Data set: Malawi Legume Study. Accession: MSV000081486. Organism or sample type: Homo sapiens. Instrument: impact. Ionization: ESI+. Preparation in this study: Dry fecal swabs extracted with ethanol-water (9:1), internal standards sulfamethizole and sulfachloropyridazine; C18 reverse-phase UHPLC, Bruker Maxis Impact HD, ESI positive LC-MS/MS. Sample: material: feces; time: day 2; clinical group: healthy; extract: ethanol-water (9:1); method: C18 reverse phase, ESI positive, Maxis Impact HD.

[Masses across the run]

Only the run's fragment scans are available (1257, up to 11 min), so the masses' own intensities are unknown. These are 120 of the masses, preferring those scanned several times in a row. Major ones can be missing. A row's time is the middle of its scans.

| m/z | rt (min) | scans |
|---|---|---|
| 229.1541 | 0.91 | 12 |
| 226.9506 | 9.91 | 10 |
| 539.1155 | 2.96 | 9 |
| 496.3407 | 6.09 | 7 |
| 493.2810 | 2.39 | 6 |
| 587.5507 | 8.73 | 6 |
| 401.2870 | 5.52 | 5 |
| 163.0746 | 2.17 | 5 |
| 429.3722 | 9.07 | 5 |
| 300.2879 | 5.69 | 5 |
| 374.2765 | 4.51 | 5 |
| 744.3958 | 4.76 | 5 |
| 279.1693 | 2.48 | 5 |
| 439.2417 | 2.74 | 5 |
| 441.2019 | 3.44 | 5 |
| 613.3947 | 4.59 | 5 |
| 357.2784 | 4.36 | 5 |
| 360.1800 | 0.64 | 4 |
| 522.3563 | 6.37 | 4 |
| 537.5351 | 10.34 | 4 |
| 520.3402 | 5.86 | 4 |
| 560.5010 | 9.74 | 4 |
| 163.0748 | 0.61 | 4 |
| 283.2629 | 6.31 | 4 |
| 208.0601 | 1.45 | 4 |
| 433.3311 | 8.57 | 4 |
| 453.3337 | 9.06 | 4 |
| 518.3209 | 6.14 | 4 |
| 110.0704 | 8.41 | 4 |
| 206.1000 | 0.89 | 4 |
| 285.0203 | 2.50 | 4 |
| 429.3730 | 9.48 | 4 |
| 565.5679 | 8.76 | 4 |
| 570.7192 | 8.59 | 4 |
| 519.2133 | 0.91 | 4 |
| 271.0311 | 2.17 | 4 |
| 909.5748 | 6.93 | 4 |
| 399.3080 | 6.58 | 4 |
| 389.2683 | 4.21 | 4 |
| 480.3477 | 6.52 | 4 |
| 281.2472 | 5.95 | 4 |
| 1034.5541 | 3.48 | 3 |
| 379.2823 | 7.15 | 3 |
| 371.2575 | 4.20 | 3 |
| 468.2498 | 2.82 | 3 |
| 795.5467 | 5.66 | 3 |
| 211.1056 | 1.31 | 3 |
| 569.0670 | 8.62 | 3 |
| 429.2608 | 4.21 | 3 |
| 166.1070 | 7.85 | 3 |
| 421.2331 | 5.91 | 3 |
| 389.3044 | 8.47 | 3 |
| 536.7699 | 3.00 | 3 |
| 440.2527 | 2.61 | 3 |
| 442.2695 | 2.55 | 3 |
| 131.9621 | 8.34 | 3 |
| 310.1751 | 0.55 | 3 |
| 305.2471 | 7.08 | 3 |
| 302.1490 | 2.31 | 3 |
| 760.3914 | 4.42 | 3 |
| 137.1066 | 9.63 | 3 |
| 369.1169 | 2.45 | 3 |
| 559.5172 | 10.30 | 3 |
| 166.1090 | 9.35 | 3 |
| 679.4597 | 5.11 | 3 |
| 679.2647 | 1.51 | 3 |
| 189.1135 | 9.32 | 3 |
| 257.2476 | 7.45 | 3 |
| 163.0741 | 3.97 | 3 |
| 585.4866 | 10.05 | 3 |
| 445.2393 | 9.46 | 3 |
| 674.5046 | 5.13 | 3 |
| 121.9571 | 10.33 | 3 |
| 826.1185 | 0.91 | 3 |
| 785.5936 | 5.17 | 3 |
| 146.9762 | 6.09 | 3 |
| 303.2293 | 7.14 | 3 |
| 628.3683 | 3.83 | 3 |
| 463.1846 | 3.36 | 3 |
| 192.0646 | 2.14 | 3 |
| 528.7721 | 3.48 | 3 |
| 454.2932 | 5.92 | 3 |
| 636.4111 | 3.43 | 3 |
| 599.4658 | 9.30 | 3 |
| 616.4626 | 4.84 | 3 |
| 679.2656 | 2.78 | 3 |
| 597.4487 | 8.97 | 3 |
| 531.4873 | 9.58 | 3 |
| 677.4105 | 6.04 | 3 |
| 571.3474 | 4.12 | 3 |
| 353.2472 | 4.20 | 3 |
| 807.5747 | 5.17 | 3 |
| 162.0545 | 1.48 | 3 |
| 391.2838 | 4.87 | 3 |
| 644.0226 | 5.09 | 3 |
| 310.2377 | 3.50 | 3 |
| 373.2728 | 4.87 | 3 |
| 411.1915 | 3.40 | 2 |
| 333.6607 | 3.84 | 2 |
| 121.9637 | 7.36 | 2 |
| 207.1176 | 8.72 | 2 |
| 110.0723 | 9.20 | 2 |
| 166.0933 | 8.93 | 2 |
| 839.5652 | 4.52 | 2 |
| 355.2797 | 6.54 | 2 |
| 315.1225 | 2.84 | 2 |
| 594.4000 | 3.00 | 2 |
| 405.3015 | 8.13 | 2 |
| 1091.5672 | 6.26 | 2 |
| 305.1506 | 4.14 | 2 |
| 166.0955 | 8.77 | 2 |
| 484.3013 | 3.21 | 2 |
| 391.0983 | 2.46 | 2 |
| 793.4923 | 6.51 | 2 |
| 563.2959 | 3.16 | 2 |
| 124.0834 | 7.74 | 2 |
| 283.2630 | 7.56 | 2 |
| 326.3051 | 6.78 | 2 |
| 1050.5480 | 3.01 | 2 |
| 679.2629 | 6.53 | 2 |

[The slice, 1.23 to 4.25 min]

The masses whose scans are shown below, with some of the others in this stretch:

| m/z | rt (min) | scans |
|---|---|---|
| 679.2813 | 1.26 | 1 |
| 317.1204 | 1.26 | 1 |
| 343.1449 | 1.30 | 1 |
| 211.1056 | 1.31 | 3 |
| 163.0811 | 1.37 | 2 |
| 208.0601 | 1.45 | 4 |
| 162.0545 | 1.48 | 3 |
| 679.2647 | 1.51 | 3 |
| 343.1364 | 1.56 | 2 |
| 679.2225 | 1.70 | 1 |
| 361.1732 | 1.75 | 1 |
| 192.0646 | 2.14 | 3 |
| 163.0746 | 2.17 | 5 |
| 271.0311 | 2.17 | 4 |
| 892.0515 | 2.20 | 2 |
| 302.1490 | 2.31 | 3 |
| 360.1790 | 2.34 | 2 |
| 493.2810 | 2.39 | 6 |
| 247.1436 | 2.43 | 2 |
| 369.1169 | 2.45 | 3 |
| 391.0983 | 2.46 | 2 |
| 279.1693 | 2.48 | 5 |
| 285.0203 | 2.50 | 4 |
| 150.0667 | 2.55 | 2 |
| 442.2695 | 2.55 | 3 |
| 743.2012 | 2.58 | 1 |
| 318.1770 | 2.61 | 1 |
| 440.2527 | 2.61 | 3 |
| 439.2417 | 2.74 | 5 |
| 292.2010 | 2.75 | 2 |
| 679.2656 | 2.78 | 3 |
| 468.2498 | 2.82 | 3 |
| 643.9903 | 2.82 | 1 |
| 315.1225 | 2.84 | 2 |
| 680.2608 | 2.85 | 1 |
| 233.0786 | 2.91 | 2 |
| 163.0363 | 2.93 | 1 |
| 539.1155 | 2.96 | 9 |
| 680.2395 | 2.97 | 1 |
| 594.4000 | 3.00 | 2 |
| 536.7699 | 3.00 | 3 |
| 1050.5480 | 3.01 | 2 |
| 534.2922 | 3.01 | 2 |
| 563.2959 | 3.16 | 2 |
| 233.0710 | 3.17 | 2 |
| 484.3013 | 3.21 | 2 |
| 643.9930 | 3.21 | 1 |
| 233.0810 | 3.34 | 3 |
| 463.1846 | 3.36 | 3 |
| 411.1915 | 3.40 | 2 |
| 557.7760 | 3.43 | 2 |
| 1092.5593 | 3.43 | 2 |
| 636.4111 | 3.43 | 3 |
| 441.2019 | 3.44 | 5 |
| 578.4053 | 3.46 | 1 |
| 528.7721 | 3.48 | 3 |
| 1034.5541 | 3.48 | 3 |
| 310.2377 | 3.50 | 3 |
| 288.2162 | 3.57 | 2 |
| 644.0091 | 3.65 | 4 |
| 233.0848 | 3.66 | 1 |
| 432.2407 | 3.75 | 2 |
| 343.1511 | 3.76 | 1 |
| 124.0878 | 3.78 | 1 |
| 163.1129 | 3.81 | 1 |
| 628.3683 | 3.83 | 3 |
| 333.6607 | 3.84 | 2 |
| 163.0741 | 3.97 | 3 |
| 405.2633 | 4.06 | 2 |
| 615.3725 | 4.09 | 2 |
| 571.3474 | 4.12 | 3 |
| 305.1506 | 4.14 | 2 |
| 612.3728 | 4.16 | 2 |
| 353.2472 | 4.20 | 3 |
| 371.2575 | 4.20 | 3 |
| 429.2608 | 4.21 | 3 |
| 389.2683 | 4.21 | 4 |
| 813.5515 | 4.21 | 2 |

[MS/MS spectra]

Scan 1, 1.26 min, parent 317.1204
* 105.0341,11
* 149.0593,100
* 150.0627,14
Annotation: Likely formula C14H20O8 ([M+H]+, ion C14H21O8+).
Peak assignments: 105.0341 = C7H5O+; 149.0593 = C9H9O2+

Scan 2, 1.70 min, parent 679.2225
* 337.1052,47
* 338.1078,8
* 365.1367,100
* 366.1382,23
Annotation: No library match. Candidate ion formulas, none certain: C32H39O16+, score 0.56; C30H40NaO16+, score 0.26. If right, neutral C32H38O16, [M+H]+. If C32H39O16+: assigned ions: 365.1367 C22H21O5+, 337.1052 C20H17O5+.

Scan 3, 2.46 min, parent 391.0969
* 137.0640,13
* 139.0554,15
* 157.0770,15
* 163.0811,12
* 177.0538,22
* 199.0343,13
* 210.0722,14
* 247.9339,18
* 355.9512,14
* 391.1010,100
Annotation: Best ion formula, uncertain: C17H20NaO9+. Another ion of the same compound would help confirm this.

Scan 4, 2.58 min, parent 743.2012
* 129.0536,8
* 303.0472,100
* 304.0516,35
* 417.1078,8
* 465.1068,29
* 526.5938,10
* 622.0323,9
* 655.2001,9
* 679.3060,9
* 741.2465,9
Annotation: The ion is C32H39O20+.

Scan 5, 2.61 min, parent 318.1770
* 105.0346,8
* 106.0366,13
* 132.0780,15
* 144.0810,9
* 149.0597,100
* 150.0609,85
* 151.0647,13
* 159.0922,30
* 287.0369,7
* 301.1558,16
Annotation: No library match. Formula: undetermined.

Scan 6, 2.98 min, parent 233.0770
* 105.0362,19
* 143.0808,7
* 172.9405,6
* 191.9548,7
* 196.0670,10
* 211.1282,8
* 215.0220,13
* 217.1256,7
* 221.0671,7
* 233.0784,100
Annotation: Best ion formula, uncertain: C11H14NaO4+. Another ion of the same compound would help confirm this.

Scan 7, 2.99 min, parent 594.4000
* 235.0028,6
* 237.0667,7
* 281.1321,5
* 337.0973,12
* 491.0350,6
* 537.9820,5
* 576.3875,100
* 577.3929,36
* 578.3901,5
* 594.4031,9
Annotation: Best ion formula, uncertain: C33H56NO8+.
Peak assignments: 281.1321 = C22H17+; 576.3875 = C33H54NO7+; 594.4031 = C33H56NO8+ (precursor)

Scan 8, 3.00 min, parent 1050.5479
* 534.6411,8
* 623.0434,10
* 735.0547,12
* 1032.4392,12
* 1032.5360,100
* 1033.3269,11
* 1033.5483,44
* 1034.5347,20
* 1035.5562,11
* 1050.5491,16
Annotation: Best ion formula, uncertain: C50H84NO22+.
Peak assignments: 1032.5360 = C50H82NO21+; 1050.5491 = C50H84NO22+ (precursor)

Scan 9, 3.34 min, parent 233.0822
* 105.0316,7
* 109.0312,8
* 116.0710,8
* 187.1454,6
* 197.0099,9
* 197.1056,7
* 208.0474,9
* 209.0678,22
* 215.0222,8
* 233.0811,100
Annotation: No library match. Formula: undetermined. Neutral losses: HCl to 197.1056. Fragments with one fitting formula: 116.0710 C5H10NO2+.

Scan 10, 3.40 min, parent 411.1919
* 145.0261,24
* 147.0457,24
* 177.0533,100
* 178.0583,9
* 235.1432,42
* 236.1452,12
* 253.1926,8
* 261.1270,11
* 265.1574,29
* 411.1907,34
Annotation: Tentatively COc1cc(C=CC(=O)NCCCCNC(=O)C=Cc2ccc(O)cc2)ccc1O (C23H26N2O5, [M+H]+). Likely class: Cinnamic acids and derivatives.
Peak assignments: 177.0533 = C10H9O3+; 235.1432 = C13H19N2O2+; 261.1270 = C19H17O+; 265.1574 = C19H21O+
Chance of each structure for C23H26N2O5 [M+H]+: 68% COc1cc(C=CC(=O)NCCCCNC(=O)C=Cc2ccc(O)cc2)ccc1O; 4% Coumaroyl feruloylputrescine, COc1cc(C=CC(=O)N(CCCCN)C(=O)C=Cc2ccc(O)cc2)ccc1O; 28% not listed

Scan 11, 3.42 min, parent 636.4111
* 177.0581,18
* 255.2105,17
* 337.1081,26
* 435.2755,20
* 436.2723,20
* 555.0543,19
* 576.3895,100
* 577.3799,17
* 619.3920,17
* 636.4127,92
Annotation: Best ion formula, uncertain: C35H58NO9+. This scan alone may not settle the call.
Peak assignments: 255.2105 = C19H27+; 337.1081 = C20H17O5+; 435.2755 = C25H39O6+; 436.2723 = C24H38NO6+; 576.3895 = C33H54NO7+; 636.4127 = C35H58NO9+ (precursor)

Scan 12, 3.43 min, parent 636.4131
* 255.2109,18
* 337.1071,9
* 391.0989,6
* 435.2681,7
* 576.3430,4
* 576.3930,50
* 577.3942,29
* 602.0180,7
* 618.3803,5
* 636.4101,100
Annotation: Best ion formula, uncertain: C35H58NO9+. This scan alone may not settle the call.
Peak assignments: 255.2109 = C19H27+; 337.1071 = C20H17O5+; 576.3930 = C33H54NO7+

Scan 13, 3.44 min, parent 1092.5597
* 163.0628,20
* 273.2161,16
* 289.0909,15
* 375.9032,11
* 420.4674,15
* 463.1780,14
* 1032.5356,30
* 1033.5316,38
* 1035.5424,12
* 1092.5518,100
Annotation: Best ion formula, uncertain: C52H86NO23+.
Peak assignments: 289.0909 = C12H17O8+; 1032.5356 = C50H82NO21+; 1035.5424 = C50H83O22+; 1092.5518 = C52H86NO23+ (precursor)

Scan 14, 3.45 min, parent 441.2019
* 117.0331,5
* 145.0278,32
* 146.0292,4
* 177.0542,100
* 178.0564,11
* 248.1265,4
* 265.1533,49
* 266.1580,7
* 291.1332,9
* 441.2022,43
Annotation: Putatively Diferuloyl putrescine (C24H28N2O6, [M+H]+): COc1cc(C=CC(=O)NCCCCNC(=O)C=Cc2ccc(O)c(OC)c2)ccc1O. (Phenols).
Peak assignments: 117.0331 = C8H5O+; 145.0278 = C9H5O2+; 177.0542 = C10H9O3+ feruloyl acylium; 248.1265 = C14H18NO3+; 265.1533 = C14H21N2O3+; 291.1332 = C15H19N2O4+; 441.2022 = C24H29N2O6+ (precursor)

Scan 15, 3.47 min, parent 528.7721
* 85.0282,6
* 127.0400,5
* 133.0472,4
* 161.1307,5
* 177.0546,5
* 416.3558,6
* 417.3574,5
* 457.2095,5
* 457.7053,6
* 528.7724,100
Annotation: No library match. Formula: undetermined. Fragments with one fitting formula: 85.0282 C4H5O2+.

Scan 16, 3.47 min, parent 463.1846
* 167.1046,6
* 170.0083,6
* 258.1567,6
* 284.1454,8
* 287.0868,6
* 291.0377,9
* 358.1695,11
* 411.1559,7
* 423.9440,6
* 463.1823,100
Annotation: Elutes with scan 14, and together they fit one molecule, C24H28N2O6, as [M+H]+ there and [M+Na]+ here. That would make the ion C24H28N2NaO6+.

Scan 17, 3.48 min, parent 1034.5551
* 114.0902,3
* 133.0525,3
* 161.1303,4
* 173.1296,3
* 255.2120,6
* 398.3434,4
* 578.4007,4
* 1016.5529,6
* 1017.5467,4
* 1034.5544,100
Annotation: The ion is C50H84NO21+. Likely class: Steroids and steroid derivatives.
Peak assignments: 114.0902 = C6H12NO+; 255.2120 = C19H27+; 398.3434 = C27H44NO+; 1034.5544 = C50H84NO21+ (precursor)

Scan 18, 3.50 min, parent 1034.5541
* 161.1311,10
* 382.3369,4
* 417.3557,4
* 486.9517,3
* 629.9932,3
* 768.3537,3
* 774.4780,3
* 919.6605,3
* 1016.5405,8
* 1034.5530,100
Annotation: Best ion formula, uncertain: C50H84NO21+.

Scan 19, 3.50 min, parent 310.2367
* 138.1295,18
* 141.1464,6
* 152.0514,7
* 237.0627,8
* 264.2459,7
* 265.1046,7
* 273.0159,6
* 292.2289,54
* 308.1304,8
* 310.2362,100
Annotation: Best ion formula, uncertain: C18H32NO3+. This scan alone may not settle the call.

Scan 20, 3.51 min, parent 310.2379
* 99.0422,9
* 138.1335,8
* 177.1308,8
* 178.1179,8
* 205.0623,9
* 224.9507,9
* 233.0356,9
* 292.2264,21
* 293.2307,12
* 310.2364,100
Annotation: Best ion formula, uncertain: C18H32NO3+.

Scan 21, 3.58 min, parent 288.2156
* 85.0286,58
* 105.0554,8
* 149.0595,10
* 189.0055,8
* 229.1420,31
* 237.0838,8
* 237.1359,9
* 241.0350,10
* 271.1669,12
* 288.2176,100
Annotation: The ion is C15H30NO4+. Likely class: Fatty Acyls. This scan alone may not settle the call.
Peak assignments: 85.0286 = C4H5O2+; 105.0554 = C4H9O3+; 149.0595 = C9H9O2+; 229.1420 = C12H21O4+; 288.2176 = C15H30NO4+ (precursor)

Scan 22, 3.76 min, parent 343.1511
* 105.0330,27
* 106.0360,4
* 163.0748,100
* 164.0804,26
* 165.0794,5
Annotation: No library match. Candidate ion formulas, none certain: C15H23N2O7+, score 0.09.

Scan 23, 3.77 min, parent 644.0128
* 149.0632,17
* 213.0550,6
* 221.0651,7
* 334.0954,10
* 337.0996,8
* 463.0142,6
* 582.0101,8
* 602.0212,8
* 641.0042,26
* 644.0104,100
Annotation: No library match. Formula: undetermined.

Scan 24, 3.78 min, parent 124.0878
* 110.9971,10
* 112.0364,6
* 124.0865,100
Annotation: Best ion formula, uncertain: C6H10N3+. This scan alone may not settle the call.

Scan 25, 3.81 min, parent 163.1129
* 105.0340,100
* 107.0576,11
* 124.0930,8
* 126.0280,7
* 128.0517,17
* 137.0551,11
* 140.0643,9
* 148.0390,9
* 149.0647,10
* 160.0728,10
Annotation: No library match. Candidate ion formulas, none certain: C11H15O+, score 0.09.

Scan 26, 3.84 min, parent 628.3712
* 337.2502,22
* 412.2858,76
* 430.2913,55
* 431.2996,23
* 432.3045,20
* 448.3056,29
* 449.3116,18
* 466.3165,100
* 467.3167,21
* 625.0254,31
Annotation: Likely formula C32H53NO11 ([M+H]+, ion C32H54NO11+).
Peak assignments: 337.2502 = C24H33O+; 431.2996 = C23H43O7+; 448.3056 = C26H42NO5+; 449.3116 = C23H45O8+; 466.3165 = C26H44NO6+; 467.3167 = C30H43O4+
Chance of each structure for C32H53NO11 [M+H]+: 11% CC(CCC(=O)NCC(=O)O)C1CCC2C3C(O)CC4CC(OC5OC(CO)C(O)C(O)C5O)CCC4(C)C3CC(O)C12C (in silico); 89% not listed

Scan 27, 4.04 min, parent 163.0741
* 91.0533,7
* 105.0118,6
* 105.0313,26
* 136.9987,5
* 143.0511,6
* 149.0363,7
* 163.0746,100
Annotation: Best ion formula, uncertain: C10H11O2+. This scan alone may not settle the call.

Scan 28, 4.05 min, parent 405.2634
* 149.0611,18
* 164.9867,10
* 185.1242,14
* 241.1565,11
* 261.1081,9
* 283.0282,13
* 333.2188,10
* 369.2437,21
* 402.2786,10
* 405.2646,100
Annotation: Best ion formula, uncertain: C24H37O5+.

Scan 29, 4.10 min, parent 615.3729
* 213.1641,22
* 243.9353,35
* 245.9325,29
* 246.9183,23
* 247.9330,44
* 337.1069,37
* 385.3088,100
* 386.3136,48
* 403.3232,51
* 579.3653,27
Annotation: The ion is C32H55O11+. This scan alone may not settle the call. Much of the strong signal is not assigned to this ion.

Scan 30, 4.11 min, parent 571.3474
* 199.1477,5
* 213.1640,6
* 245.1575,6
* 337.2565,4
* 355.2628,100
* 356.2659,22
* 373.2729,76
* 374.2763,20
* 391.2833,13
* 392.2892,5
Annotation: The ion is C30H51O10+. Much of the strong signal is not assigned to this ion.

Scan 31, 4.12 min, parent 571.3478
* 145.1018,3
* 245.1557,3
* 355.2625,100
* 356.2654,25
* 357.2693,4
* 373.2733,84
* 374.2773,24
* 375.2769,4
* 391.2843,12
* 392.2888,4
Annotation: Likely formula C30H50O10 ([M+H]+, ion C30H51O10+). Much of the strong signal is not assigned to this ion.

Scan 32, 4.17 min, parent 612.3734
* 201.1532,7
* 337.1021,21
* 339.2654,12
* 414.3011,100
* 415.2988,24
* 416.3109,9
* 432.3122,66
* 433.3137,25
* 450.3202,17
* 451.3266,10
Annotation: Likely formula C32H53NO10 ([M+H]+, ion C32H54NO10+).
Peak assignments: 414.3011 = C26H40NO3+; 415.2988 = C30H39O+; 432.3122 = C26H42NO4+; 450.3202 = C26H44NO5+; 451.3266 = C23H47O8+
Chance of each structure for C32H53NO10 [M+H]+: 6% CC(CCC(=O)NCC(=O)O)C1CCC2C3C(O)CC4CC(OC5OC(CO)C(O)C(O)C5O)CCC4(C)C3CCC12C (in silico); 5% CC(CCC(=O)NCC(=O)O)C1CCC2C3CCC4CC(OC5OC(CO)C(O)C(O)C5O)CCC4(C)C3CC(O)C12C; 89% not listed

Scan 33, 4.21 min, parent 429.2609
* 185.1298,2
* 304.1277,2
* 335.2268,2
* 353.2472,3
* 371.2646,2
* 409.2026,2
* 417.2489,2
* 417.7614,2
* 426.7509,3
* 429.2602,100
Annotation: Best ion formula, uncertain: C24H38NaO5+. This scan alone may not settle the call.

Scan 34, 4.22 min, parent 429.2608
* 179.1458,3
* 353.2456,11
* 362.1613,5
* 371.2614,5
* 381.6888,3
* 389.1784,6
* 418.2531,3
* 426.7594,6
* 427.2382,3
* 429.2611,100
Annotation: Best ion formula, uncertain: C24H38NaO5+.

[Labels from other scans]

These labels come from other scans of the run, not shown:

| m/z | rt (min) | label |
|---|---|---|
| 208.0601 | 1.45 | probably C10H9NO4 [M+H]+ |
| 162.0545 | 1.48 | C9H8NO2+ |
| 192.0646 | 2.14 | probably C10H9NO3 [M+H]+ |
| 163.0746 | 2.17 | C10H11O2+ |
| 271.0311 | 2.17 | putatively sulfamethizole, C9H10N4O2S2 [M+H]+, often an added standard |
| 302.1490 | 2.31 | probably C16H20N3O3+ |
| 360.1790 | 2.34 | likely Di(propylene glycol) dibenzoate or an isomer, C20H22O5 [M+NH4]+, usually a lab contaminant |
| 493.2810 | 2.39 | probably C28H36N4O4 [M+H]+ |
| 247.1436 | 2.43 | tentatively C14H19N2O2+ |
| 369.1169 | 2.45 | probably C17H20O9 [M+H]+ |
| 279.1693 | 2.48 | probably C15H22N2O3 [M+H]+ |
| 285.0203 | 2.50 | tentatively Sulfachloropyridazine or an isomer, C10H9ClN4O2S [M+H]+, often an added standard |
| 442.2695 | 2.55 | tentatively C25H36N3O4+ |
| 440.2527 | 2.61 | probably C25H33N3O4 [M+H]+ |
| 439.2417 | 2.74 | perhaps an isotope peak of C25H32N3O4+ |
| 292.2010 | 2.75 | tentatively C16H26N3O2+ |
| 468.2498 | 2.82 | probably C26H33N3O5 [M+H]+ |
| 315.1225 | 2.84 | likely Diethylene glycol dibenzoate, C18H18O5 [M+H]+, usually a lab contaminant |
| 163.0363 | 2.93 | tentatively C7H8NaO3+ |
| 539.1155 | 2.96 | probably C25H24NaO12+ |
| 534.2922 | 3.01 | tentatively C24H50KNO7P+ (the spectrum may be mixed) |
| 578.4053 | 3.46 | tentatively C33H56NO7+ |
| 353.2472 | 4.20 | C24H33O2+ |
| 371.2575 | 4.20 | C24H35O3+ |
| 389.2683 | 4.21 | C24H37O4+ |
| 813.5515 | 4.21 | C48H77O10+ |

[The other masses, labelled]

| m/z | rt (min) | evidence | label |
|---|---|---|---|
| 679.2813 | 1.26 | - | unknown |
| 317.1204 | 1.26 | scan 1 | probably C14H20O8 [M+H]+ |
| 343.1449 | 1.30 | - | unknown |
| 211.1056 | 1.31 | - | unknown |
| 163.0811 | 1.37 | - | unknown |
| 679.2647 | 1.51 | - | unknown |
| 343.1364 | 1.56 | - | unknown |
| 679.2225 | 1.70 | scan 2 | unknown |
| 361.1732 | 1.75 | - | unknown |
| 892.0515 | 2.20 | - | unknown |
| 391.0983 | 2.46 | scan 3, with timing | probably [M+Na]+ of the molecule that gives 369.1169 (C17H20O9) |
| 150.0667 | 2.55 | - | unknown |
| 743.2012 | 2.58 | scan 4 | probably C32H39O20+ |
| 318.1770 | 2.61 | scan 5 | unknown |
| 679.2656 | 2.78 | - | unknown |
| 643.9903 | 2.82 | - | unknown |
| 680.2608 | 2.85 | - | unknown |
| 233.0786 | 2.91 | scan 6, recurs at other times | tentatively C11H14NaO4+ (perhaps background, or a peak's tail) |
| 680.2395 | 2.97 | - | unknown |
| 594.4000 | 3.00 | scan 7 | tentatively C33H56NO8+ |
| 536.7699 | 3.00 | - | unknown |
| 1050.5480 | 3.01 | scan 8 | tentatively C50H84NO22+ |
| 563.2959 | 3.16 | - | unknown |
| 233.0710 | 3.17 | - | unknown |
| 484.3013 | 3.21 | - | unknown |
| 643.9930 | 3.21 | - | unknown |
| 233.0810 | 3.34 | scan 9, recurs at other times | unknown (perhaps background, or a peak's tail) |
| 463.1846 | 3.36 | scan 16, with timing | probably [M+Na]+ of the molecule that gives 441.2019 (putatively Diferuloyl putrescine) |
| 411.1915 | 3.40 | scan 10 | tentatively COc1cc(C=CC(=O)NCCCCNC(=O)C=Cc2ccc(O)cc2)ccc1O, C23H26N2O5 [M+H]+ |
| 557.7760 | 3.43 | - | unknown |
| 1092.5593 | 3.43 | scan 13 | tentatively C52H86NO23+ |
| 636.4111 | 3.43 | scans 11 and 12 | tentatively C35H58NO9+ |
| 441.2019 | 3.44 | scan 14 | putatively Diferuloyl putrescine, C24H28N2O6 [M+H]+ |
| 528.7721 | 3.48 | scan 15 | unknown |
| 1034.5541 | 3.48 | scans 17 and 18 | C50H84NO21+ |
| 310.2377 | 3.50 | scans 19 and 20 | tentatively C18H32NO3+ |
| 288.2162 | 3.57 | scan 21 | probably C15H30NO4+ |
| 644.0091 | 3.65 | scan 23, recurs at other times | unknown (perhaps background, or a peak's tail) |
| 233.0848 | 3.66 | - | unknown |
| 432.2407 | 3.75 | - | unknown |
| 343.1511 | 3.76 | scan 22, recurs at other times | unknown (perhaps background, or a peak's tail) |
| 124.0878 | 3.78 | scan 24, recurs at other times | tentatively C6H10N3+ (perhaps background, or a peak's tail) |
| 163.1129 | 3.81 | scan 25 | unknown |
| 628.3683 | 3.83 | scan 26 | probably C32H53NO11 [M+H]+ |
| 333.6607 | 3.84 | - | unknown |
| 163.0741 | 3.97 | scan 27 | tentatively C10H11O2+ |
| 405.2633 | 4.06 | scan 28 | tentatively C24H37O5+ |
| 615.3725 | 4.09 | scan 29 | probably C32H55O11+ (the spectrum may be mixed) |
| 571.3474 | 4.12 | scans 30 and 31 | probably C30H50O10 [M+H]+ (the spectrum may be mixed) |
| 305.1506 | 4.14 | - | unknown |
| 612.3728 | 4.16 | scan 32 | probably C32H53NO10 [M+H]+ |
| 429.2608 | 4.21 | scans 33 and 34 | tentatively C24H38NaO5+ |

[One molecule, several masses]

- At 2.45 min, 2 masses probably come from one molecule, C17H20O9: 369.1169 [M+H]+ and 391.0983 [M+Na]+.
- At 3.44 min, 2 masses probably come from one molecule, putatively Diferuloyl putrescine (C24H28N2O6): 441.2019 [M+H]+ and 463.1846 [M+Na]+.